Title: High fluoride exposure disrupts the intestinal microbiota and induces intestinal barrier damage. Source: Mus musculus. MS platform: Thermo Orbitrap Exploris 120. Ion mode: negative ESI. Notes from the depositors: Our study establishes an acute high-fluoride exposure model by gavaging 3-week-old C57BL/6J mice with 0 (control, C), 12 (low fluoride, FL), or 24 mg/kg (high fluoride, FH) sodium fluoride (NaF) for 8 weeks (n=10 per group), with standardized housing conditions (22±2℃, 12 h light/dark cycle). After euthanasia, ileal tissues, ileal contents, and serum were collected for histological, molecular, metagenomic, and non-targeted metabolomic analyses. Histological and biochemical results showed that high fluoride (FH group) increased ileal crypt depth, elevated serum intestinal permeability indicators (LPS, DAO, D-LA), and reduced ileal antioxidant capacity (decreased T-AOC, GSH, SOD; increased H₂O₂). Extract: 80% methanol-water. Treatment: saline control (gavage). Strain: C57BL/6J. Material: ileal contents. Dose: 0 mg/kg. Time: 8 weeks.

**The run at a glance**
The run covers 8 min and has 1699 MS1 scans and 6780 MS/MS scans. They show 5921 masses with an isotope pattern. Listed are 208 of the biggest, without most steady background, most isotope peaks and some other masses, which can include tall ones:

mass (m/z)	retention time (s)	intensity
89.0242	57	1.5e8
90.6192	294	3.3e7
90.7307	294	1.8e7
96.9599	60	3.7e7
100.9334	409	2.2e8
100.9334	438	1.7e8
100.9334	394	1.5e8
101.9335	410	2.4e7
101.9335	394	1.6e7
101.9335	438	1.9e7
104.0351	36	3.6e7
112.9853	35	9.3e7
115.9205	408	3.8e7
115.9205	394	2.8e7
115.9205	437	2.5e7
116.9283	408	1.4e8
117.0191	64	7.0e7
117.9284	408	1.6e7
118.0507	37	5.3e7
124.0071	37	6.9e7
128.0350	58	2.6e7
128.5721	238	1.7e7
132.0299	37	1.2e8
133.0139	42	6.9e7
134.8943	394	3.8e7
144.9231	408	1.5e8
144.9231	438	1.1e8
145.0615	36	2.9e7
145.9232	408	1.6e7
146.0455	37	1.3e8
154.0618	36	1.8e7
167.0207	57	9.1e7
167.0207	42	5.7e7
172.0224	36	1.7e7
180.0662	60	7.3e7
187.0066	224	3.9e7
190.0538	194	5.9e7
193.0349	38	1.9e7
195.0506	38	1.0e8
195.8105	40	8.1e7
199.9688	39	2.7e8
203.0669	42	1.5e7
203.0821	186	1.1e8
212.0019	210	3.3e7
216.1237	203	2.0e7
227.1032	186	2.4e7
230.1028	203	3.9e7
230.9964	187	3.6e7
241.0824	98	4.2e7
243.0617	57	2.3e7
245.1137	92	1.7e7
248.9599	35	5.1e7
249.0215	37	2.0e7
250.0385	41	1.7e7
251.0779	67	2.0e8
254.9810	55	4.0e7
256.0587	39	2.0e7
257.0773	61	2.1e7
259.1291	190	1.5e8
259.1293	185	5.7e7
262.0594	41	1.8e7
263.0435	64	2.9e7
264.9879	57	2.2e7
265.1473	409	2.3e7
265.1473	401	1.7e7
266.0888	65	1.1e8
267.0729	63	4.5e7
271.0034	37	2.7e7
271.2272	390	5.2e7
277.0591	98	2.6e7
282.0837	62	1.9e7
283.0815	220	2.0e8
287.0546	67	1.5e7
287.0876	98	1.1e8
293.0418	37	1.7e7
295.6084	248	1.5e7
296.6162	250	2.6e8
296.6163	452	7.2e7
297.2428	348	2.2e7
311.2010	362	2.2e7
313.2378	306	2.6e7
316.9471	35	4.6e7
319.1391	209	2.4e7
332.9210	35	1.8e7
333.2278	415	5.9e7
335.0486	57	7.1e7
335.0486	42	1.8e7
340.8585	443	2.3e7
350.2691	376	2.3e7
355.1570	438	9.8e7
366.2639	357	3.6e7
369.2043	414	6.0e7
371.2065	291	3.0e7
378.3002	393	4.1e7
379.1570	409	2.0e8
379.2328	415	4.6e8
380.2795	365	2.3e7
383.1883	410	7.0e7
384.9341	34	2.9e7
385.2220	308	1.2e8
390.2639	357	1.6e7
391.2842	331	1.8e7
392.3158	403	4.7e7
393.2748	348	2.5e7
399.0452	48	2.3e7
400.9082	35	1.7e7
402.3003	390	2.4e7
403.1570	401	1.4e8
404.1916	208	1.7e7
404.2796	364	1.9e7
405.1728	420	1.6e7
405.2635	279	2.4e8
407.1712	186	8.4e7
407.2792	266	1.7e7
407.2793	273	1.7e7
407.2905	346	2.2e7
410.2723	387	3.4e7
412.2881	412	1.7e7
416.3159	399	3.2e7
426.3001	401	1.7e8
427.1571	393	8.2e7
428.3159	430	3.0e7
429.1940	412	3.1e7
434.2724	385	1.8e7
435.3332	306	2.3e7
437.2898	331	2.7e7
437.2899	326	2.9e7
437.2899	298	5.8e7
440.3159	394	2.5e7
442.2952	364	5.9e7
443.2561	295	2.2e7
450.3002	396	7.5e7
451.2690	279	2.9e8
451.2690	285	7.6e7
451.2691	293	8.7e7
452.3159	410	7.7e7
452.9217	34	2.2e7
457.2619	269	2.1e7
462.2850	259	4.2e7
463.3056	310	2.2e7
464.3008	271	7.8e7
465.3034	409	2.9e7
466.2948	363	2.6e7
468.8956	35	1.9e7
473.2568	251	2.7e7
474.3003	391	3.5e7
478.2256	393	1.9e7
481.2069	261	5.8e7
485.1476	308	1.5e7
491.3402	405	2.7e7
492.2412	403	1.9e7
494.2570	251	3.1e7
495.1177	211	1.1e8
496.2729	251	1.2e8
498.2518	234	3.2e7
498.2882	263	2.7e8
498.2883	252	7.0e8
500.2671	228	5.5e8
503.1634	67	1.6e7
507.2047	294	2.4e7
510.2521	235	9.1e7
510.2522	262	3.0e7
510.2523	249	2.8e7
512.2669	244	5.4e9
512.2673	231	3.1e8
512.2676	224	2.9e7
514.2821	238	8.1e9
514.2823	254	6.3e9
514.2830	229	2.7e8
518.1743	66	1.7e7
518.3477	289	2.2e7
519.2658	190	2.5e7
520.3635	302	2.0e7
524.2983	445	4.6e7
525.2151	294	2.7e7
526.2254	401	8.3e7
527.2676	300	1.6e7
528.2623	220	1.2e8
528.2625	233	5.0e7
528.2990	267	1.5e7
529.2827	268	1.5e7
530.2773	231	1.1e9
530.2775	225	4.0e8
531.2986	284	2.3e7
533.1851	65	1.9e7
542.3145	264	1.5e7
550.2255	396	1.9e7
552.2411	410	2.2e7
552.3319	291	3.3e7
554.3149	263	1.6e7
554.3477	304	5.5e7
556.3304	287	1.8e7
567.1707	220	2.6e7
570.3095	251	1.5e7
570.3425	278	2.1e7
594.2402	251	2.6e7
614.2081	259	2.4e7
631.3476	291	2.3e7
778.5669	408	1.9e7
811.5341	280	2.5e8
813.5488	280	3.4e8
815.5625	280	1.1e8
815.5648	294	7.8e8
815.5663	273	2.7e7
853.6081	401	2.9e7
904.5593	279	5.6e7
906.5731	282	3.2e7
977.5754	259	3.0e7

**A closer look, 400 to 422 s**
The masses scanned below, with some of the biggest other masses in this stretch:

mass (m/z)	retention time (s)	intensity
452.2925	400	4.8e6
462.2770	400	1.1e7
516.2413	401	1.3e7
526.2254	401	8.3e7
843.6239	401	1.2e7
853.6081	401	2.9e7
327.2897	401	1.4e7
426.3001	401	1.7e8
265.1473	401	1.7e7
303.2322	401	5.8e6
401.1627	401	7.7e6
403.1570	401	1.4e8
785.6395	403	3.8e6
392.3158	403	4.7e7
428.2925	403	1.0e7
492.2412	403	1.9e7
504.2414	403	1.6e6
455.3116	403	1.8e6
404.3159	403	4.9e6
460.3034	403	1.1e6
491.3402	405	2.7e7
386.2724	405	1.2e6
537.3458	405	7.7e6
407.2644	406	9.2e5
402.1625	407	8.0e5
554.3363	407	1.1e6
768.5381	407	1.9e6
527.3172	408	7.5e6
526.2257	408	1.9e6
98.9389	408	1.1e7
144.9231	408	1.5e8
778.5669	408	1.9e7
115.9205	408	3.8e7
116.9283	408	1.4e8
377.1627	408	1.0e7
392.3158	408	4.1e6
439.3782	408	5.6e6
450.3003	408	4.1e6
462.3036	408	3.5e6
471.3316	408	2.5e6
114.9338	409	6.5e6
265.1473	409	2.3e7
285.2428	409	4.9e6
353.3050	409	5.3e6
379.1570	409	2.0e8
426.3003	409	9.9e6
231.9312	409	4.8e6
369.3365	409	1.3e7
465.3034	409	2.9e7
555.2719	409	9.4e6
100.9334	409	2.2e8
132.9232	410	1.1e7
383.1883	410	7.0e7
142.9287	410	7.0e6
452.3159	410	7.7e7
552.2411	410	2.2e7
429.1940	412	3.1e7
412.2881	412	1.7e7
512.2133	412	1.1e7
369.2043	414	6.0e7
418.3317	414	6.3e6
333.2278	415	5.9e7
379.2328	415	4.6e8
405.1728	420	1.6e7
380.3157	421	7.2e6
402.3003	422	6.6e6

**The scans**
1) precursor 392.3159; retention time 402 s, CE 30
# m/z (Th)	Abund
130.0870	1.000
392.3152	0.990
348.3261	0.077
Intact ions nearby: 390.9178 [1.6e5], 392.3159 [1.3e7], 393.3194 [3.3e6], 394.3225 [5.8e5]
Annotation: Probably FA 18:2 amide of leucine, C24H43NO3, as [M-H]-. Estimated probability 0.78.
Peak formulas, by exact mass:
130.0870 = C6H12NO2-
348.3261 = C23H42NO- loss of CO2
392.3152 = C24H42NO3- precursor

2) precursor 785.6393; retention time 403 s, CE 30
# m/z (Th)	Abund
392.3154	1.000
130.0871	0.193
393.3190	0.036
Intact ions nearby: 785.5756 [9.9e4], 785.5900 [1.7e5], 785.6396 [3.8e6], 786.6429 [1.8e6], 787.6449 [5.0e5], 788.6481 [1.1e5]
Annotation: Appears at about the same time as scan 1, and the two masses fit one molecule, C24H43NO3, as [M-H]- there and [2M-H]- here. So this ion is probably C48H85N2O6-.
Peak formulas, by exact mass:
130.0871 = C6H12NO2-
392.3154 = C24H42NO3-

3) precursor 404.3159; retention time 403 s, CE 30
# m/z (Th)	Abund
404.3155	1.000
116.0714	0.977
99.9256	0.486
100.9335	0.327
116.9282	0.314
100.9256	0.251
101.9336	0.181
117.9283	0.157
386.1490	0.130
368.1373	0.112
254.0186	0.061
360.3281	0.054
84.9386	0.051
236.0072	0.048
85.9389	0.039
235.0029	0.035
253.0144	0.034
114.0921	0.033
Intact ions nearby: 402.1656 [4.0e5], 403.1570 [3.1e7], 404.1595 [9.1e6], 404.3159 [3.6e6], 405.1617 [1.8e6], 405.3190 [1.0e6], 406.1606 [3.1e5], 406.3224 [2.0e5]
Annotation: Ion formula probably C25H42NO3-. The spectrum may be mixed.

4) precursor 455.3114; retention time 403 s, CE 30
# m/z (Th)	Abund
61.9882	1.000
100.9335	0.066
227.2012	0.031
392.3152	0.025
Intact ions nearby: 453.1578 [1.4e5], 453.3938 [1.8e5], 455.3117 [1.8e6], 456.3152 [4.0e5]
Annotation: Comes out with scan 1, and together they fit one molecule, C24H43NO3, as [M-H]- there and [M+NO3]- here. That would make the ion C24H43N2O6-.

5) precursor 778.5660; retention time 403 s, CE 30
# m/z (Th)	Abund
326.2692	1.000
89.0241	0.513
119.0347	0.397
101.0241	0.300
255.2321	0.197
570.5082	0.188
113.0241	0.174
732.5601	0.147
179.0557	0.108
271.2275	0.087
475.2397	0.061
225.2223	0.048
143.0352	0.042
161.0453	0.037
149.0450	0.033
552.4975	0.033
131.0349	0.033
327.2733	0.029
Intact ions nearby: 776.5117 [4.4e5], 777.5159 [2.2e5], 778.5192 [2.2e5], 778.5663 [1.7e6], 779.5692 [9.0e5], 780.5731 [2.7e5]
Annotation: Composition C41H80NO12-; not identified further. Estimated probability 0.98.
Peak formulas, by exact mass:
89.0241 = C3H5O3-
101.0241 = C4H5O3-
113.0241 = C5H5O3-
119.0347 = C4H7O4-
143.0352 = C6H7O4-
179.0557 = C6H11O6-
225.2223 = C15H29O-
255.2321 = C16H31O2-
271.2275 = C16H31O3-
326.2692 = C19H36NO3-
570.5082 = C34H68NO5-
732.5601 = C40H78NO10- loss of CH2O2

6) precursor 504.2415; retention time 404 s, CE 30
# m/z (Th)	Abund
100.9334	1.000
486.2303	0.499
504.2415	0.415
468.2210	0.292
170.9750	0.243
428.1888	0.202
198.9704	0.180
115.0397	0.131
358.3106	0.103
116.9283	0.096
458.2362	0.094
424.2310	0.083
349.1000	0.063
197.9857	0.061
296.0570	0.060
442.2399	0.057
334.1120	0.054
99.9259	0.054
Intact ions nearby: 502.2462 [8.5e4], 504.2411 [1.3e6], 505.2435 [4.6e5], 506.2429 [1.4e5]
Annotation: Mass differences fit H2O to 486.2303, 2 H2O to 468.2210. No formula scored well. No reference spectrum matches.

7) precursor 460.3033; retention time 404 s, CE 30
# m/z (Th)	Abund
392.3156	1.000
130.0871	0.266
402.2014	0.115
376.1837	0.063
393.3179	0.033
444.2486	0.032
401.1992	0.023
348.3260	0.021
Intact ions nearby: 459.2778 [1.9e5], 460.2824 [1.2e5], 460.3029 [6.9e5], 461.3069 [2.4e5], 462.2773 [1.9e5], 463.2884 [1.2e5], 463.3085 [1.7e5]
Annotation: Appears at about the same time as scan 1, and together they fit one molecule, C24H43NO3, as [M-H]- there and [M-H+HCOONa]- here. A weak lead: FA 18:2 amide of leucine, C24H43NO3, [M-H+HCOONa]-. Another ion of the same compound would help confirm this. Estimated probability 0.61.
Peak formulas, by exact mass:
130.0871 = C6H12NO2-
392.3156 = C24H42NO3- loss of CHNaO2

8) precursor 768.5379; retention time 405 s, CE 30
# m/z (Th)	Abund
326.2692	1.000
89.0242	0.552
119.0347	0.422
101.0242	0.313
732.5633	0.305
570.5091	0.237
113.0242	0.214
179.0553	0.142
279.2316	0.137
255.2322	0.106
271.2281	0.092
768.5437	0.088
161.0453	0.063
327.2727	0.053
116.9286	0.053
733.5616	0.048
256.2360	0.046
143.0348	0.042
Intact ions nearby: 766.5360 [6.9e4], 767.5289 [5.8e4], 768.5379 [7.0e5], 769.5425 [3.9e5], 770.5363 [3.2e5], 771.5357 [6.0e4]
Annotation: Ion C40H79ClNO10-, likely [M+Cl]- of C40H79NO10; structure open. Estimated probability 0.92.
Peak formulas, by exact mass:
89.0242 = C3H5O3-
101.0242 = C4H5O3-
113.0242 = C5H5O3-
119.0347 = C4H7O4-
143.0348 = C6H7O4-
161.0453 = C6H9O5-
179.0553 = C6H11O6-
255.2322 = C16H31O2-
271.2281 = C16H31O3-
279.2316 = C18H31O2-
326.2692 = C19H36NO3-
570.5091 = C34H68NO5- loss of C6H11ClO5
732.5633 = C40H78NO10- loss of HCl
768.5437 = C40H79ClNO10- precursor

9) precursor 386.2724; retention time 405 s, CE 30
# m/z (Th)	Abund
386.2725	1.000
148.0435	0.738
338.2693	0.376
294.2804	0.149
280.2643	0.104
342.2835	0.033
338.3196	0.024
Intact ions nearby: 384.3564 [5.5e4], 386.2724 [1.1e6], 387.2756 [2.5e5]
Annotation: Met-C16:0, CCCCCCCCCCCCCCCC(=O)NC(CCSC)C(=O)O or a close isomer (C21H41NO3S, [M-H]-). Estimated probability 0.94. Class: Carboxylic acids and derivatives.
Peak formulas, by exact mass:
148.0435 = C5H10NO2S-
280.2643 = C18H34NO- loss of C3H6O2S
294.2804 = C19H36NO- loss of C2H4O2S
338.2693 = C20H36NO3- loss of CH4S
342.2835 = C20H40NOS- loss of CO2
386.2725 = C21H40NO3S- precursor

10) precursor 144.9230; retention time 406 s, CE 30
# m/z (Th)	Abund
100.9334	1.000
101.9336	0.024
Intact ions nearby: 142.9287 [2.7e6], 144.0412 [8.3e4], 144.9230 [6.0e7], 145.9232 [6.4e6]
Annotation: Reads as inorganic or metal-containing ion. A better scan would help confirm this. Estimated probability 0.78.

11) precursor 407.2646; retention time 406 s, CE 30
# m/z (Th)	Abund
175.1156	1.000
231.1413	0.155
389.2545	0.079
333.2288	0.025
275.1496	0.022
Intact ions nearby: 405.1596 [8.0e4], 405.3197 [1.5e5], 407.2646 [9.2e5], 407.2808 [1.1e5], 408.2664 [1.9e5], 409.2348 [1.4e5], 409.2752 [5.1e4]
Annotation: Ranked ion formulas (unconfirmed): C21H43O3S2-, score 0.08. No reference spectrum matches.

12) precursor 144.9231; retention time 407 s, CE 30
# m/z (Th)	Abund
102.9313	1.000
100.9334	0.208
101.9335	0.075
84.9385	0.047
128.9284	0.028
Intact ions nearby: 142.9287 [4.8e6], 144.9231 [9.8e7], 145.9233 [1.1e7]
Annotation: Reads as inorganic or metal-containing ion. Estimated probability 0.80.

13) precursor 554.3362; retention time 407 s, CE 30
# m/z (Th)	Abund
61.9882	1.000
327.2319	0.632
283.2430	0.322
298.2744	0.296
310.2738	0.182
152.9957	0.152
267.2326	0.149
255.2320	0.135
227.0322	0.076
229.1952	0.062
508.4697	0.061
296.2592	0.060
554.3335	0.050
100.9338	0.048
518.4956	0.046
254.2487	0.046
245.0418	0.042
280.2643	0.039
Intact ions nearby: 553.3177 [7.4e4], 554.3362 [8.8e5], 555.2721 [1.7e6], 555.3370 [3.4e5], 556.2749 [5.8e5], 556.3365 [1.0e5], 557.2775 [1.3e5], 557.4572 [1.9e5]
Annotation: Ranked ion formulas (unconfirmed): C26H54NO7P2-, score 0.65. Under C26H54NO7P2-: assigned ions: 310.2738 C19H36NO2-, 298.2744 C18H36NO2-, 296.2592 C18H34NO2-, 283.2430 C21H31-, 267.2326 C17H31O2-, 255.2320 C16H31O2-, 254.2487 C16H32NO-, 229.1952 C17H25-. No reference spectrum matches.

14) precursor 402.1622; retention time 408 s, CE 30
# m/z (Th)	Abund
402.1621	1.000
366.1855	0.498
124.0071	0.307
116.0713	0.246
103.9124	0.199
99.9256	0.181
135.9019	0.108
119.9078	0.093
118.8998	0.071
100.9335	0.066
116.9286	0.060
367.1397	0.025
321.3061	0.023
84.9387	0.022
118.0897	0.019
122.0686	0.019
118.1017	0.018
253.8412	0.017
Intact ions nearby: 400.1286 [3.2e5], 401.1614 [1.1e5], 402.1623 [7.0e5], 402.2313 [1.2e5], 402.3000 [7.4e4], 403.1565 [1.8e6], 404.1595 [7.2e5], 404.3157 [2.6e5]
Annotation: Mass differences fit HCl to 366.1855. No formula scored well. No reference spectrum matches.

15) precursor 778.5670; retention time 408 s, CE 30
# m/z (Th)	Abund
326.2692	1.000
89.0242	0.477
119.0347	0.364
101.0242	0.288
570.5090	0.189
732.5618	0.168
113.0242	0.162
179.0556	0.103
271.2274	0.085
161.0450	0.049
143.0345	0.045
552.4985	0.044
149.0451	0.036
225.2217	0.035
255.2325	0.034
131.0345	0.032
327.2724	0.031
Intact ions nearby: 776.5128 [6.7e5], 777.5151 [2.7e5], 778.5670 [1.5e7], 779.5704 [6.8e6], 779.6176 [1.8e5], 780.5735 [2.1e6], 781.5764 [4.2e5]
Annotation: Elutes with scan 8, and the two masses fit one molecule, C40H79NO10, as [M+Cl]- there and [M+HCOO]- here. The ion is then C41H80NO12-.
Peak formulas, by exact mass:
89.0242 = C3H5O3-
101.0242 = C4H5O3-
113.0242 = C5H5O3-
119.0347 = C4H7O4-
143.0345 = C6H7O4-
161.0450 = C6H9O5-
179.0556 = C6H11O6-
271.2274 = C16H31O3-
326.2692 = C19H36NO3-
552.4985 = C34H66NO4-
570.5090 = C34H68NO5-
732.5618 = C40H78NO10- loss of CH2O2

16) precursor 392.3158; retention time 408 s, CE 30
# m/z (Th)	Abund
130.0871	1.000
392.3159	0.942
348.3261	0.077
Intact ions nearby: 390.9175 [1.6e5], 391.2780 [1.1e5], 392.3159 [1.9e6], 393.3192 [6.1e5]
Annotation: Probably FA 18:2 amide of leucine, C24H43NO3, as [M-H]-. Estimated probability 0.78.
Peak formulas, by exact mass:
130.0871 = C6H12NO2-
348.3261 = C23H42NO- loss of CO2
392.3159 = C24H42NO3- precursor

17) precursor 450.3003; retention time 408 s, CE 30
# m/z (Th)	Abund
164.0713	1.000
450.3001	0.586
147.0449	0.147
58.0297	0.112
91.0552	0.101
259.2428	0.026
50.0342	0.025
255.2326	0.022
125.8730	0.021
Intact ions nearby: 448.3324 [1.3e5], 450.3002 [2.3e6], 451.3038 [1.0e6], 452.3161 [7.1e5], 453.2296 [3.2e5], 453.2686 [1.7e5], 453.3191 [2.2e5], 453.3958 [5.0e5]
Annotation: A weak lead: FA 20:4 amide of phenylalanine, C29H41NO3, [M-H]-. Estimated probability 0.61.
Peak formulas, by exact mass:
58.0297 = C2H4NO-
91.0552 = C7H7-
147.0449 = C9H7O2-
164.0713 = C9H10NO2-
450.3001 = C29H40NO3- precursor

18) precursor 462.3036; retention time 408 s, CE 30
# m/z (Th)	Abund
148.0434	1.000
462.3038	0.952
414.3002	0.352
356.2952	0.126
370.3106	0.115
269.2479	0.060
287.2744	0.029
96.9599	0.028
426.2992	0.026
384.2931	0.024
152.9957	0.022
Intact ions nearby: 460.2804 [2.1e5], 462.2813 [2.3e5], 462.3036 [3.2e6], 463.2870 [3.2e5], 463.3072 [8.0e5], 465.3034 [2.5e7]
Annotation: Ion C27H44NO3S-, likely [M-H]- of C27H45NO3S; structure open. Estimated probability 0.96. Class: Carboxylic acids and derivatives.
Peak formulas, by exact mass:
148.0434 = C5H10NO2S-
269.2479 = C17H33O2- loss of C10H11NOS
356.2952 = C24H38NO- loss of C3H6O2S
370.3106 = C25H40NO- loss of C2H4O2S
414.3002 = C26H40NO3- loss of CH4S
462.3038 = C27H44NO3S- precursor

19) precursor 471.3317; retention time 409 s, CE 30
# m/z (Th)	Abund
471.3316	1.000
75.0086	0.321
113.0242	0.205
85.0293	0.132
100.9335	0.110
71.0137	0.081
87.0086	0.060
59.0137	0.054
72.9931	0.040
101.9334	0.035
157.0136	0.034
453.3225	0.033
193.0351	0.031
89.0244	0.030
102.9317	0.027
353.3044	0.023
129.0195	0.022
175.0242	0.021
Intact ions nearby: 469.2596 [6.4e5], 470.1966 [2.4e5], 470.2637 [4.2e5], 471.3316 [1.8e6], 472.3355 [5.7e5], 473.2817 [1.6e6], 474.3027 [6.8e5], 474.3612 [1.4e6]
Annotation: Ion C26H47O7-, likely [M-H]- of C26H48O7; structure open. Estimated probability 0.88.
Peak formulas, by exact mass:
59.0137 = C2H3O2-
71.0137 = C3H3O2-
72.9931 = C2HO3-
75.0086 = C2H3O3-
85.0293 = C4H5O2-
87.0086 = C3H3O3-
89.0244 = C3H5O3-
113.0242 = C5H5O3-
129.0195 = C5H5O4-
157.0136 = C6H5O5-
175.0242 = C6H7O6-
193.0351 = C6H9O7-
353.3044 = C22H41O3- loss of C4H6O4
453.3225 = C26H45O6- loss of H2O
471.3316 = C26H47O7- precursor
Candidates for C26H48O7 [M-H]-, with the chance of each:
0.18 CC(=CCOC1OC(C(=O)O)C(O)C(O)C1O)CCCC(C)CCCC(C)CCCC(C)C (in silico)
0.82 not listed

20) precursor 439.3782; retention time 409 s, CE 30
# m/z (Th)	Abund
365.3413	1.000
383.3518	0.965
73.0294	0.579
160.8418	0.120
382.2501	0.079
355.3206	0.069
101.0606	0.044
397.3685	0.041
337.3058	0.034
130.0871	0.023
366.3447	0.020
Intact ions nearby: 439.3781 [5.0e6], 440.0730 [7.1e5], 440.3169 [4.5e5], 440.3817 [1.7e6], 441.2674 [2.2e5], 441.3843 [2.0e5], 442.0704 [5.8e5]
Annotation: Composition C27H51O4-; not identified further. Estimated probability 1.00. Class: Fatty Acyls.
Peak formulas, by exact mass:
73.0294 = C3H5O2-
101.0606 = C5H9O2-
355.3206 = C22H43O3- loss of C5H8O
365.3413 = C24H45O2- loss of C3H6O2
383.3518 = C24H47O3- loss of C3H4O
397.3685 = C25H49O3- loss of C2H2O

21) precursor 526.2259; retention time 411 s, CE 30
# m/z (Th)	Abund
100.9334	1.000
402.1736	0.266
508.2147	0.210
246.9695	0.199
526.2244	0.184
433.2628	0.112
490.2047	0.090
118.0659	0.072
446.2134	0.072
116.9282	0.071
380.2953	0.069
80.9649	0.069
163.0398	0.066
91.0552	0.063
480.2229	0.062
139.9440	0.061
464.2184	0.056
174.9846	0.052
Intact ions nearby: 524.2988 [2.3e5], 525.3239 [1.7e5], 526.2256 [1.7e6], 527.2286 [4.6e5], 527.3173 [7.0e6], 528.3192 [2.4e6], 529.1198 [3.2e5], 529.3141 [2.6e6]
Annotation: Mass differences fit H2O to 508.2147. No formula scored well. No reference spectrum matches.

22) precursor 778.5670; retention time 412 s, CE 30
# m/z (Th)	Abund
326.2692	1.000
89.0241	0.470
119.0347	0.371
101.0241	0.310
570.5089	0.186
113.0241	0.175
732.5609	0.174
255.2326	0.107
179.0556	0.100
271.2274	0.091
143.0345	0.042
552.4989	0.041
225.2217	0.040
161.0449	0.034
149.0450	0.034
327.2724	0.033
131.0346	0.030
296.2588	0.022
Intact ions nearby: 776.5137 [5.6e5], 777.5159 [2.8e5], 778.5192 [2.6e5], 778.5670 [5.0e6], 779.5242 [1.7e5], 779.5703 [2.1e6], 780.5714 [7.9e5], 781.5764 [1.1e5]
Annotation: Comes out with scan 8, and together they fit one molecule, C40H79NO10, as [M+Cl]- there and [M+HCOO]- here. So this ion is probably C41H80NO12-.
Peak formulas, by exact mass:
89.0241 = C3H5O3-
101.0241 = C4H5O3-
113.0241 = C5H5O3-
119.0347 = C4H7O4-
143.0345 = C6H7O4-
179.0556 = C6H11O6-
255.2326 = C16H31O2-
271.2274 = C16H31O3-
326.2692 = C19H36NO3-
552.4989 = C34H66NO4-
570.5089 = C34H68NO5-
732.5609 = C40H78NO10- loss of CH2O2

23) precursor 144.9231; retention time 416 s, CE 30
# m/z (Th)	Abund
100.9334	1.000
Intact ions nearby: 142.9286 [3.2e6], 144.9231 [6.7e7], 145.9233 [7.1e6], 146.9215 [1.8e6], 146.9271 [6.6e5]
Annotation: Reads as inorganic or metal-containing ion. A better scan would help confirm this. Estimated probability 0.78.

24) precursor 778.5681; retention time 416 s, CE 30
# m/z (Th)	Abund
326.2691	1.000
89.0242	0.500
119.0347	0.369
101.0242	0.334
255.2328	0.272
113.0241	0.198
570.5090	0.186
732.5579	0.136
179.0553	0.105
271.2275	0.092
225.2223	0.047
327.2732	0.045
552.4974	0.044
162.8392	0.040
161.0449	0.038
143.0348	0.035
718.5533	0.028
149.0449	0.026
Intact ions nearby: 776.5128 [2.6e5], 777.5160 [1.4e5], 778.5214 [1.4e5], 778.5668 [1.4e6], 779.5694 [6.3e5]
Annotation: Appears at about the same time as scan 8, and together they fit one molecule, C40H79NO10, as [M+Cl]- there and [M+HCOO]- here. That would make the ion C41H80NO12-.
Peak formulas, by exact mass:
89.0242 = C3H5O3-
101.0242 = C4H5O3-
113.0241 = C5H5O3-
119.0347 = C4H7O4-
179.0553 = C6H11O6-
225.2223 = C15H29O-
255.2328 = C16H31O2-
271.2275 = C16H31O3-
326.2691 = C19H36NO3-
552.4974 = C34H66NO4-
570.5090 = C34H68NO5-

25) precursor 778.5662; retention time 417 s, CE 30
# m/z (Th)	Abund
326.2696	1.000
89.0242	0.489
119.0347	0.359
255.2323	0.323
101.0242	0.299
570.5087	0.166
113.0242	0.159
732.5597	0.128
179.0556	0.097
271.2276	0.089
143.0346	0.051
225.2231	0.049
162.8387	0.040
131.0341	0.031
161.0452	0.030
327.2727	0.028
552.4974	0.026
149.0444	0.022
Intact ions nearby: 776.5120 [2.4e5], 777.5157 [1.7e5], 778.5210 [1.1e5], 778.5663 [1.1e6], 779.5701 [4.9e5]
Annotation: This mass peaks at the same time as that of scan 8, and together they fit one molecule, C40H79NO10, as [M+Cl]- there and [M+HCOO]- here. The ion is then C41H80NO12-.
Peak formulas, by exact mass:
89.0242 = C3H5O3-
101.0242 = C4H5O3-
113.0242 = C5H5O3-
119.0347 = C4H7O4-
143.0346 = C6H7O4-
179.0556 = C6H11O6-
255.2323 = C16H31O2-
271.2276 = C16H31O3-
326.2696 = C19H36NO3-
570.5087 = C34H68NO5-
732.5597 = C40H78NO10- loss of CH2O2

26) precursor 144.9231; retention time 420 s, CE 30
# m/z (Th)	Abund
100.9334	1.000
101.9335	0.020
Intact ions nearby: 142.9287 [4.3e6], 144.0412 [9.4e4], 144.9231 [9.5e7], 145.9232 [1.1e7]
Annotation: Reads as inorganic or metal-containing ion. A better scan would help confirm this. Estimated probability 0.78.

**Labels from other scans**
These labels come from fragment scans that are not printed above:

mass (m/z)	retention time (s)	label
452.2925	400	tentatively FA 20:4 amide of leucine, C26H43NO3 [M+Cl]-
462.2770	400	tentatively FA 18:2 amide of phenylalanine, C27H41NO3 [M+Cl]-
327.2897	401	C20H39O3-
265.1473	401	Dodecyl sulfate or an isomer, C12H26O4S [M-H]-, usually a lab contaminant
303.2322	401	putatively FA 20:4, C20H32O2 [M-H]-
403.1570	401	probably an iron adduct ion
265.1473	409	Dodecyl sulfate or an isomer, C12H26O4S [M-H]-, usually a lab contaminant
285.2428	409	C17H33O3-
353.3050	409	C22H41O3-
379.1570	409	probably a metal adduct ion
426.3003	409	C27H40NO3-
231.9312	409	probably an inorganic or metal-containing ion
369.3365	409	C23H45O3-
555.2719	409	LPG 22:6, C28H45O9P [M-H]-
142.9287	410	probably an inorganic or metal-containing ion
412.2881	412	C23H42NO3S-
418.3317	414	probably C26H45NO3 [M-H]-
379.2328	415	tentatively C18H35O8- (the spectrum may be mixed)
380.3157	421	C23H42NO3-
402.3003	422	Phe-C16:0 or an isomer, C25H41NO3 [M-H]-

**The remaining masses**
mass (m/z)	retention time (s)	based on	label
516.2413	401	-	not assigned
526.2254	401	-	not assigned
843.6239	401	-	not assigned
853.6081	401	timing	probably [2M-H]- of the molecule that gives 462.2770 (tentatively FA 18:2 amide of phenylalanine)
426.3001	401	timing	probably [M-H]- of the molecule that gives 462.2770 (tentatively FA 18:2 amide of phenylalanine)
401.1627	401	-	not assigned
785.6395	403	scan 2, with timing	probably [2M-H]- of the molecule that gives 392.3158 (likely FA 18:2 amide of leucine)
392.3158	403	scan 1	likely FA 18:2 amide of leucine, C24H43NO3 [M-H]-
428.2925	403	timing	probably [M+Cl]- of the molecule that gives 392.3158 (likely FA 18:2 amide of leucine)
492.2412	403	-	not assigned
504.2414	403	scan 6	not assigned
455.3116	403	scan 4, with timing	probably [M+NO3]- of the molecule that gives 392.3158 (likely FA 18:2 amide of leucine)
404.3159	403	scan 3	tentatively C25H42NO3- (the spectrum may be mixed)
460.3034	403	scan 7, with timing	probably [M-H+HCOONa]- of the molecule that gives 392.3158 (likely FA 18:2 amide of leucine)
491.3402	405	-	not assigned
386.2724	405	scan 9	Met-C16:0 or an isomer, C21H41NO3S [M-H]-
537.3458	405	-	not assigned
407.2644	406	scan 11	not assigned
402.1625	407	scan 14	not assigned
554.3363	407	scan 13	not assigned
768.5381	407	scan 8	probably C40H79NO10 [M+Cl]-
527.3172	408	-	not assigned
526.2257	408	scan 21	not assigned
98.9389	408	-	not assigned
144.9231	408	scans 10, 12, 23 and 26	probably an inorganic or metal-containing ion
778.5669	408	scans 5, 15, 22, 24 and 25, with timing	probably [M+HCOO]- of the molecule that gives 768.5381 (C40H79NO10)
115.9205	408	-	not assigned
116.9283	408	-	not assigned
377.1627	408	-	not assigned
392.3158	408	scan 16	likely FA 18:2 amide of leucine, C24H43NO3 [M-H]-
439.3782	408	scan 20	C27H51O4-
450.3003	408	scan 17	tentatively FA 20:4 amide of phenylalanine, C29H41NO3 [M-H]-
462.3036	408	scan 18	probably C27H45NO3S [M-H]-
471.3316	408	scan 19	probably C26H48O7 [M-H]-
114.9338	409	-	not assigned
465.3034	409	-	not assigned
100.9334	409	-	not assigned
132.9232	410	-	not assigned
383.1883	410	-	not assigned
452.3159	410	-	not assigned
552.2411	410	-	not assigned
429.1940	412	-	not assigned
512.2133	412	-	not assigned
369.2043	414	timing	probably [M+Cl]- of the molecule that gives 379.2328 (tentatively C17H34O6)
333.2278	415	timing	probably [M-H]- of the molecule that gives 379.2328 (tentatively C17H34O6)
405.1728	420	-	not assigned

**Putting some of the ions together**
- At 400 s, 3 masses probably come from one molecule, tentatively FA 18:2 amide of phenylalanine (C27H41NO3): 462.2770 [M+Cl]-, 426.3001 [M-H]- and 853.6081 [2M-H]-.
- At 403 s, 5 masses probably come from one molecule, likely FA 18:2 amide of leucine (C24H43NO3): 392.3158 [M-H]-, 428.2925 [M+Cl]-, 455.3116 [M+NO3]-, 460.3034 [M-H+HCOONa]- and 785.6395 [2M-H]-.
- At 407 s, 2 masses probably come from one molecule, C40H79NO10: 768.5381 [M+Cl]- and 778.5669 [M+HCOO]-.
- At 415 s, 3 masses probably come from one molecule, C17H34O6: 379.2328 [M+HCOO]-, 333.2278 [M-H]- and 369.2043 [M+Cl]-.